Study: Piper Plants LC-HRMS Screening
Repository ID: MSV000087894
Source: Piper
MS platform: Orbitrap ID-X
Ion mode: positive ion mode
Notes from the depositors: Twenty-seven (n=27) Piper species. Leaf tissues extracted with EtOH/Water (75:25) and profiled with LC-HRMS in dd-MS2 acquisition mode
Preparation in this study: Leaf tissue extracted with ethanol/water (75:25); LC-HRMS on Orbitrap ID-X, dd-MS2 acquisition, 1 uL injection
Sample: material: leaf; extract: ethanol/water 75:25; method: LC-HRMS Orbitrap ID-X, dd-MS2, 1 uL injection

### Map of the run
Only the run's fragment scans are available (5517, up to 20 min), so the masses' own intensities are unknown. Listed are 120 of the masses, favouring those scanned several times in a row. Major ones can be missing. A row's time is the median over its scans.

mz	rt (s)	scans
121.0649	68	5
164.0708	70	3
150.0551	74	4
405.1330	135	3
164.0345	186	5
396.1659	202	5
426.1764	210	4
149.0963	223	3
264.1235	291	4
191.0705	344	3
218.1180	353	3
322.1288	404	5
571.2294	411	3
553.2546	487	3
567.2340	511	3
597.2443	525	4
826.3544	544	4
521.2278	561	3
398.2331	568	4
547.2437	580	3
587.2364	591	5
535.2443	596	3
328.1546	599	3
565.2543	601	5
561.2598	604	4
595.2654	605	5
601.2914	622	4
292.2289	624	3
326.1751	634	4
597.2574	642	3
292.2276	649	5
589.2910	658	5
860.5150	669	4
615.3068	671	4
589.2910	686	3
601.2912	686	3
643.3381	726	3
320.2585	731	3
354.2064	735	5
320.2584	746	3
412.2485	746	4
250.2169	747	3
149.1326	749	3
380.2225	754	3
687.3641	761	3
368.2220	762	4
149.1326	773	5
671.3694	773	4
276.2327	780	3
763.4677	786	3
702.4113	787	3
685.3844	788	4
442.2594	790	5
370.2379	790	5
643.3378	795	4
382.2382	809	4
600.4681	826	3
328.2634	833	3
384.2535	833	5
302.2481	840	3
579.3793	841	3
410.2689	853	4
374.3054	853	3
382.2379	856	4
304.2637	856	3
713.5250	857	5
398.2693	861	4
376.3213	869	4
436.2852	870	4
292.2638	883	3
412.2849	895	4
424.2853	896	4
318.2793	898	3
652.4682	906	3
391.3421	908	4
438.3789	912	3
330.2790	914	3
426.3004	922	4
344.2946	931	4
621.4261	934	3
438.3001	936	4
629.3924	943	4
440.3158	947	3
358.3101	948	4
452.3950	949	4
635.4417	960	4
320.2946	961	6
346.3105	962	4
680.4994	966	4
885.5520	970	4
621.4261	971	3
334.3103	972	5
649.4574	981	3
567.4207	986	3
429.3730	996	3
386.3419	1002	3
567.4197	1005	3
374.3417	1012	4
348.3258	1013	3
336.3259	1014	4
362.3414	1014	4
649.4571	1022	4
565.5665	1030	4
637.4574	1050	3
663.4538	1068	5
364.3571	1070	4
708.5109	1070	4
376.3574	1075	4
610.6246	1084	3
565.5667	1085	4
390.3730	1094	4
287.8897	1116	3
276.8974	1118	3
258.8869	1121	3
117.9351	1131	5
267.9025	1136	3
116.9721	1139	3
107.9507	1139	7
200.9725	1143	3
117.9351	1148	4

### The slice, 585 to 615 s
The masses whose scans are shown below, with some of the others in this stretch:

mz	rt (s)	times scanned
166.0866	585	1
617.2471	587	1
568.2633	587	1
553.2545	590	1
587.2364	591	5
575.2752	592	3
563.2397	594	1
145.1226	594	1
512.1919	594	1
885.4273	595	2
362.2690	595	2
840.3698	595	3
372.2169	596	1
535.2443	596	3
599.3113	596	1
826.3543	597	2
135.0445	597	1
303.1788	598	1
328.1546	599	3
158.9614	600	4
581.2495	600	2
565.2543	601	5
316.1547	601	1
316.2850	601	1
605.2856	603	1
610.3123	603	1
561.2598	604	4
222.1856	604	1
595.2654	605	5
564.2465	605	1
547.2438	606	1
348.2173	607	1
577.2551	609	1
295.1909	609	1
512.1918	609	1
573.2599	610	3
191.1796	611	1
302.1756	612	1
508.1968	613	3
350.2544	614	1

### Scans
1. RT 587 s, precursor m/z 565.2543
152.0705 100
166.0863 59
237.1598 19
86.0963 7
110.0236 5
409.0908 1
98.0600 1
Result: Ranked ion formulas (unconfirmed): C31H37N2O8+, score 0.27. Low-mass fragments fit 152.0705 C8H10NO2+, 86.0963 C5H12N+.

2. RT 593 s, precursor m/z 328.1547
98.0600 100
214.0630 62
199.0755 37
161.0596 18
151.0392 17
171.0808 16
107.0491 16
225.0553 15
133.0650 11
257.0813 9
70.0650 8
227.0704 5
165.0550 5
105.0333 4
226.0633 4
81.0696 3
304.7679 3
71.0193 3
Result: Ion C19H22NO4+, likely [M+H]+ of C19H21NO4; structure open. Estimated probability 0.95.
Peak formulas, by exact mass:
  257.0813 C15H13O4+ loss of C4H9N
  227.0704 C14H11O3+
  225.0553 C14H9O3+
  214.0630 C13H10O3+•
  199.0755 C13H11O2+
  171.0808 C12H11O+
  165.0550 C9H9O3+
  161.0596 C10H9O2+
  151.0392 C8H7O3+
  133.0650 C9H9O+
  107.0491 C7H7O+
  105.0333 C7H5O+
  98.0600 C5H8NO+
  70.0650 C4H8N+

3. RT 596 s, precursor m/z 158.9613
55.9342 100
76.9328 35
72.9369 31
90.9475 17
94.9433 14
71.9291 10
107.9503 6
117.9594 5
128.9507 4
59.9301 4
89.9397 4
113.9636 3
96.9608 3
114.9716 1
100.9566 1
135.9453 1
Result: Reads as salt cluster ion. Estimated probability 0.80.

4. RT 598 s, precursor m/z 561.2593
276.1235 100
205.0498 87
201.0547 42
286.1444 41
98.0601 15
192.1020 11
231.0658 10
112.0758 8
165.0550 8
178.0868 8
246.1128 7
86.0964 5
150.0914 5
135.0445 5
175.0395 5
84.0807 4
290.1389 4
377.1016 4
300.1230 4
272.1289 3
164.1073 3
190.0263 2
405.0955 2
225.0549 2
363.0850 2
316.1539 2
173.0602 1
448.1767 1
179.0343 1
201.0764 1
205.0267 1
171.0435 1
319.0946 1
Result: Ion C32H37N2O7+, likely [M+H]+ of C32H36N2O7; structure open. Estimated probability 0.94. Class: Benzodioxoles.
Peak formulas, by exact mass:
  377.1016 C22H17O6+
  290.1389 C16H20NO4+
  286.1444 C17H20NO3+
  276.1235 C15H18NO4+
  246.1128 C14H16NO3+
  231.0658 C13H11O4+
  205.0498 C11H9O4+
  201.0547 C12H9O3+
  192.1020 C11H14NO2+
  178.0868 C10H12NO2+
  175.0395 C10H7O3+
  165.0550 C9H9O3+
  150.0914 C9H12NO+
  135.0445 C8H7O2+
  112.0758 C6H10NO+
  98.0601 C5H8NO+
  86.0964 C5H12N+
  84.0807 C5H10N+

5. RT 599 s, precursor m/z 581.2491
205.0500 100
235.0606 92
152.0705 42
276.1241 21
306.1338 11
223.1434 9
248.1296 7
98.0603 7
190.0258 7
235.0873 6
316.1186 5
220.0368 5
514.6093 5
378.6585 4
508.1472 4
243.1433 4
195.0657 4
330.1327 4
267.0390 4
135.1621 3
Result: [M+H]+ of C31H36N2O9; a weak lead is COc1cc2c(cc1C1C(C(=O)N3CCCC3)C(c3cc4c(c(OC)c3OC)OCO4)C1C(=O)N1CCCC1)OCO2 or something close to it. Estimated probability 0.51.
Candidates for C31H36N2O9 [M+H]+, with the chance of each:
  COc1cc2c(cc1C1C(C(=O)N3CCCC3)C(c3cc4c(c(OC)c3OC)OCO4)C1C(=O)N1CCCC1)OCO2 0.45
  not listed 0.55
Peak formulas, by exact mass:
  316.1186 C17H18NO5+
  306.1338 C16H20NO5+
  235.0873 C15H11N2O+
  235.0606 C12H11O5+
  223.1434 C12H19N2O2+
  205.0500 C11H9O4+
  152.0705 C8H10NO2+
  98.0603 C5H8NO+

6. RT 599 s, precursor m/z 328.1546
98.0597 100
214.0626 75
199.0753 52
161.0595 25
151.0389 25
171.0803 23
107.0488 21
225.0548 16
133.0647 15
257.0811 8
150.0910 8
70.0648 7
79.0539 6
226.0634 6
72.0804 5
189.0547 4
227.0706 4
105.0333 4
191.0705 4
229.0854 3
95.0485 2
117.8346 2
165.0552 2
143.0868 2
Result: Ion C19H22NO4+, likely [M+H]+ of C19H21NO4; structure open. Estimated probability 0.95.
Peak formulas, by exact mass:
  257.0811 C15H13O4+ loss of C4H9N
  227.0706 C14H11O3+
  225.0548 C14H9O3+
  214.0626 C13H10O3+•
  199.0753 C13H11O2+
  189.0547 C11H9O3+
  171.0803 C12H11O+
  161.0595 C10H9O2+
  151.0389 C8H7O3+
  150.0910 C9H12NO+
  133.0647 C9H9O+
  107.0488 C7H7O+
  98.0597 C5H8NO+
  79.0539 C6H7+
  72.0804 C4H10N+
  70.0648 C4H8N+

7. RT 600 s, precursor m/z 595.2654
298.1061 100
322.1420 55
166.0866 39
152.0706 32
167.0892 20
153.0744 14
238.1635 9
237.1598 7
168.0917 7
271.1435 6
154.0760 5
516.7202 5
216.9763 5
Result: Low-mass fragments fit 166.0866 C9H12NO2+, 152.0706 C8H10NO2+.

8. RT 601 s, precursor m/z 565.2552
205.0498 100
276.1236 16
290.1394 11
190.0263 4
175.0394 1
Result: Ranked ion formulas (unconfirmed): C31H37N2O8+, score 0.31.

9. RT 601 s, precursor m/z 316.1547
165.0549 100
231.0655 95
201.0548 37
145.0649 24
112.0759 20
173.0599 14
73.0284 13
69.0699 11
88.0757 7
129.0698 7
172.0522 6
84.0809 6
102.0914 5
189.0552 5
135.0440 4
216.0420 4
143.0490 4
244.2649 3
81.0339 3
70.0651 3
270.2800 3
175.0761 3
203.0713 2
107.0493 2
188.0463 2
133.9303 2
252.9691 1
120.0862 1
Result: [M+H]+ of C18H21NO4; a weak lead is COc1cc2c(cc1C=CC=CC(=O)N1CCCCC1)OCO2 or something close to it. Estimated probability 0.52. Class: Benzodioxoles.
Candidates for C18H21NO4 [M+H]+, with the chance of each:
  COc1cc2c(cc1C=CC=CC(=O)N1CCCCC1)OCO2 0.39
  not listed 0.61
Peak formulas, by exact mass:
  231.0655 C13H11O4+ loss of C5H11N
  201.0548 C12H9O3+
  189.0552 C11H9O3+
  173.0599 C11H9O2+
  165.0549 C9H9O3+
  145.0649 C10H9O+
  135.0440 C8H7O2+
  129.0698 C10H9+
  112.0759 C6H10NO+
  102.0914 C5H12NO+
  88.0757 C4H10NO+
  84.0809 C5H10N+
  73.0284 C3H5O2+
  69.0699 C5H9+

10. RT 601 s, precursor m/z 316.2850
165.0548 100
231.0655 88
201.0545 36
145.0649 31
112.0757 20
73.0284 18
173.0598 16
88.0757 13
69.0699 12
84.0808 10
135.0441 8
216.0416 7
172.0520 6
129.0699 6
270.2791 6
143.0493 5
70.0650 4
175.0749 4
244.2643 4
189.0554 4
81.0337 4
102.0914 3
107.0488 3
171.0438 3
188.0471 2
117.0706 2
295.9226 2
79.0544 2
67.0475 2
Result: Ion formula probably C18H38NO3+.

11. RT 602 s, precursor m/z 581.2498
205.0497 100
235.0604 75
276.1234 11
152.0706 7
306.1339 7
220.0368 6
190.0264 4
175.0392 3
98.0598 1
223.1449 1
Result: [M+H]+ of C31H36N2O9; a weak lead is COc1cc2c(cc1C1C(C(=O)N3CCCC3)C(c3cc4c(c(OC)c3OC)OCO4)C1C(=O)N1CCCC1)OCO2 or something close to it. Estimated probability 0.52.
Candidates for C31H36N2O9 [M+H]+, with the chance of each:
  COc1cc2c(cc1C1C(C(=O)N3CCCC3)C(c3cc4c(c(OC)c3OC)OCO4)C1C(=O)N1CCCC1)OCO2 0.46
  not listed 0.54
Peak formulas, by exact mass:
  306.1339 C16H20NO5+
  276.1234 C15H18NO4+
  235.0604 C12H11O5+
  205.0497 C11H9O4+
  152.0706 C8H10NO2+

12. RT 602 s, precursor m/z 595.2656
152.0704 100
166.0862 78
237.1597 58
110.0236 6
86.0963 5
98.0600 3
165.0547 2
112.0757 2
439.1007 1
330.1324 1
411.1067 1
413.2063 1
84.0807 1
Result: Ranked ion formulas (unconfirmed): C32H39N2O9+, score 0.28. Low-mass fragments fit 152.0704 C8H10NO2+, 110.0236 C5H4NO2+, 86.0963 C5H12N+.

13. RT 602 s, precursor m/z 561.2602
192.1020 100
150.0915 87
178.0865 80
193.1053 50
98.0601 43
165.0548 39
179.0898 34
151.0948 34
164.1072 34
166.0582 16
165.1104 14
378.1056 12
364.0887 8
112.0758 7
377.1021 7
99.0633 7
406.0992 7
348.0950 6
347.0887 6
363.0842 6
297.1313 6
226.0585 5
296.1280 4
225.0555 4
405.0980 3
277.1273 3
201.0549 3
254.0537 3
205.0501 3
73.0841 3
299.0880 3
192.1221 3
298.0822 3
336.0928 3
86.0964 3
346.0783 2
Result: Ion C32H37N2O7+, likely [M+H]+ of C32H36N2O7; structure open. This scan alone may not settle the call. Estimated probability 0.87.
Peak formulas, by exact mass:
  377.1021 C22H17O6+
  296.1280 C18H18NO3+
  192.1020 C11H14NO2+
  178.0865 C10H12NO2+
  165.0548 C9H9O3+
  164.1072 C10H14NO+
  150.0915 C9H12NO+
  112.0758 C6H10NO+
  98.0601 C5H8NO+

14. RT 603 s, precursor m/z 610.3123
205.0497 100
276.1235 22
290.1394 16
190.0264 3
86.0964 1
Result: Ranked ion formulas (unconfirmed): C33H44N3O8+, score 0.13.

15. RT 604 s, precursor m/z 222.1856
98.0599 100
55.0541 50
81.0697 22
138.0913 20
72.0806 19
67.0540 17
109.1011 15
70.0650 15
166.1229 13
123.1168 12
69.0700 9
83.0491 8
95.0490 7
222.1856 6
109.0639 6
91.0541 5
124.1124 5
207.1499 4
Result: Ion formula C14H24NO+; adduct and structure open. Estimated probability 1.00.
Peak formulas, by exact mass:
  222.1856 precursor
  166.1229 C10H16NO+ loss of C4H8
  138.0913 C8H12NO+ loss of C6H12
  124.1124 C8H14N+ loss of C6H10O
  123.1168 C9H15+ loss of C5H9NO
  109.1011 C8H13+
  109.0639 C7H9O+
  98.0599 C5H8NO+
  95.0490 C6H7O+
  91.0541 C7H7+
  83.0491 C5H7O+
  81.0697 C6H9+
  72.0806 C4H10N+
  70.0650 C4H8N+
  69.0700 C5H9+
  67.0540 C5H7+
  55.0541 C4H7+

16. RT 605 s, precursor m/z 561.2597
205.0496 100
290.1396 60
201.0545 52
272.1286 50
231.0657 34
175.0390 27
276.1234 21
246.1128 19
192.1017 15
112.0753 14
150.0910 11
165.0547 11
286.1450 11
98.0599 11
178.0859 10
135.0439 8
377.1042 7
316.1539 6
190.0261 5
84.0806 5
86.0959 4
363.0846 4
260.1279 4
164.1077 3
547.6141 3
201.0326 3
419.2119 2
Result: Ion C32H37N2O7+, likely [M+H]+ of C32H36N2O7; structure open. Estimated probability 0.93. Class: Benzodioxoles.
Peak formulas, by exact mass:
  316.1539 C18H22NO4+
  290.1396 C16H20NO4+
  276.1234 C15H18NO4+
  272.1286 C16H18NO3+
  246.1128 C14H16NO3+
  231.0657 C13H11O4+
  205.0496 C11H9O4+
  201.0545 C12H9O3+
  192.1017 C11H14NO2+
  178.0859 C10H12NO2+
  175.0390 C10H7O3+
  165.0547 C9H9O3+
  150.0910 C9H12NO+
  135.0439 C8H7O2+
  112.0753 C6H10NO+
  98.0599 C5H8NO+
  86.0959 C5H12N+
  84.0806 C5H10N+

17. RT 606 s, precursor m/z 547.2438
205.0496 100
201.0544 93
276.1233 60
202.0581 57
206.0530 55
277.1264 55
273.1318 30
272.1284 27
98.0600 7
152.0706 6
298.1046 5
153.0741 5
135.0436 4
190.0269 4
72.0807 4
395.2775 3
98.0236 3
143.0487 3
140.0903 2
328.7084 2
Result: Low-mass fragments fit 152.0706 C8H10NO2+, 98.0600 C5H8NO+.

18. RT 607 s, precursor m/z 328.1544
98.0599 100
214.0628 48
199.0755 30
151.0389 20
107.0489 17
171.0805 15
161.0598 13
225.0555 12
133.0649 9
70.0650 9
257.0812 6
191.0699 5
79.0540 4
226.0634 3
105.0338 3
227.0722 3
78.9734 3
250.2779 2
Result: Ion C19H22NO4+, likely [M+H]+ of C19H21NO4; structure open. Estimated probability 0.95.
Peak formulas, by exact mass:
  257.0812 C15H13O4+ loss of C4H9N
  214.0628 C13H10O3+•
  199.0755 C13H11O2+
  191.0699 C11H11O3+
  171.0805 C12H11O+
  161.0598 C10H9O2+
  151.0389 C8H7O3+
  133.0649 C9H9O+
  107.0489 C7H7O+
  98.0599 C5H8NO+
  70.0650 C4H8N+

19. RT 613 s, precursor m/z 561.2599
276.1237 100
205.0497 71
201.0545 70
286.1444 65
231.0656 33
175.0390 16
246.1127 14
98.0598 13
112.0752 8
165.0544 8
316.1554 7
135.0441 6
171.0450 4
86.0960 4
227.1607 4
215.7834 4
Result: Ion C32H37N2O7+, likely [M+H]+ of C32H36N2O7; structure open. Estimated probability 0.93. Class: Benzodioxoles.
Peak formulas, by exact mass:
  316.1554 C18H22NO4+
  286.1444 C17H20NO3+
  276.1237 C15H18NO4+
  246.1127 C14H16NO3+
  231.0656 C13H11O4+
  205.0497 C11H9O4+
  201.0545 C12H9O3+
  175.0390 C10H7O3+
  165.0544 C9H9O3+
  135.0441 C8H7O2+
  112.0752 C6H10NO+
  98.0598 C5H8NO+
  86.0960 C5H12N+

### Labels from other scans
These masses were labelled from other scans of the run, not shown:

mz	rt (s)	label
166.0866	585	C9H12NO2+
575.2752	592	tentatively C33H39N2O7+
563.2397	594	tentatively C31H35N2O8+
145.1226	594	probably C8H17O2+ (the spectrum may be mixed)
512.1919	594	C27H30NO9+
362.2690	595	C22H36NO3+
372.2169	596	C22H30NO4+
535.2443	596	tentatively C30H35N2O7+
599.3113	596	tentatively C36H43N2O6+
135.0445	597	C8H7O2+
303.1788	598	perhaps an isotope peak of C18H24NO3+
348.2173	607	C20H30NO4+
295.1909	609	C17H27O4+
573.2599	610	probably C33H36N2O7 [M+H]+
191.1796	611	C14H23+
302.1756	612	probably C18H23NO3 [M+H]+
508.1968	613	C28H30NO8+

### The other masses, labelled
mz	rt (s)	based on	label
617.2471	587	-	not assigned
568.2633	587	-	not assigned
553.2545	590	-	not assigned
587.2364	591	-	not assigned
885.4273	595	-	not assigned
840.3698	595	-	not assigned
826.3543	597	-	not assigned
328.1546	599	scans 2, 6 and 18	probably C19H21NO4 [M+H]+
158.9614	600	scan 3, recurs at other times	probably a salt cluster ion (perhaps background, or a peak's tail)
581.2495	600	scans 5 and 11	tentatively COc1cc2c(cc1C1C(C(=O)N3CCCC3)C(c3cc4c(c(OC)c3OC)OCO4)C1C(=O)N1CCCC1)OCO2 or an isomer, C31H36N2O9 [M+H]+
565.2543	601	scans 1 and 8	not assigned
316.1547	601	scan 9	tentatively COc1cc2c(cc1C=CC=CC(=O)N1CCCCC1)OCO2 or an isomer, C18H21NO4 [M+H]+
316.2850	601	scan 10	tentatively C18H38NO3+
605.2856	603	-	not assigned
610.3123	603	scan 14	not assigned
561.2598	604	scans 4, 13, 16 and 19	probably C32H36N2O7 [M+H]+
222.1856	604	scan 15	C14H24NO+
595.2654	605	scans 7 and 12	not assigned
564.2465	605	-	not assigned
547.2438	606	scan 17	not assigned
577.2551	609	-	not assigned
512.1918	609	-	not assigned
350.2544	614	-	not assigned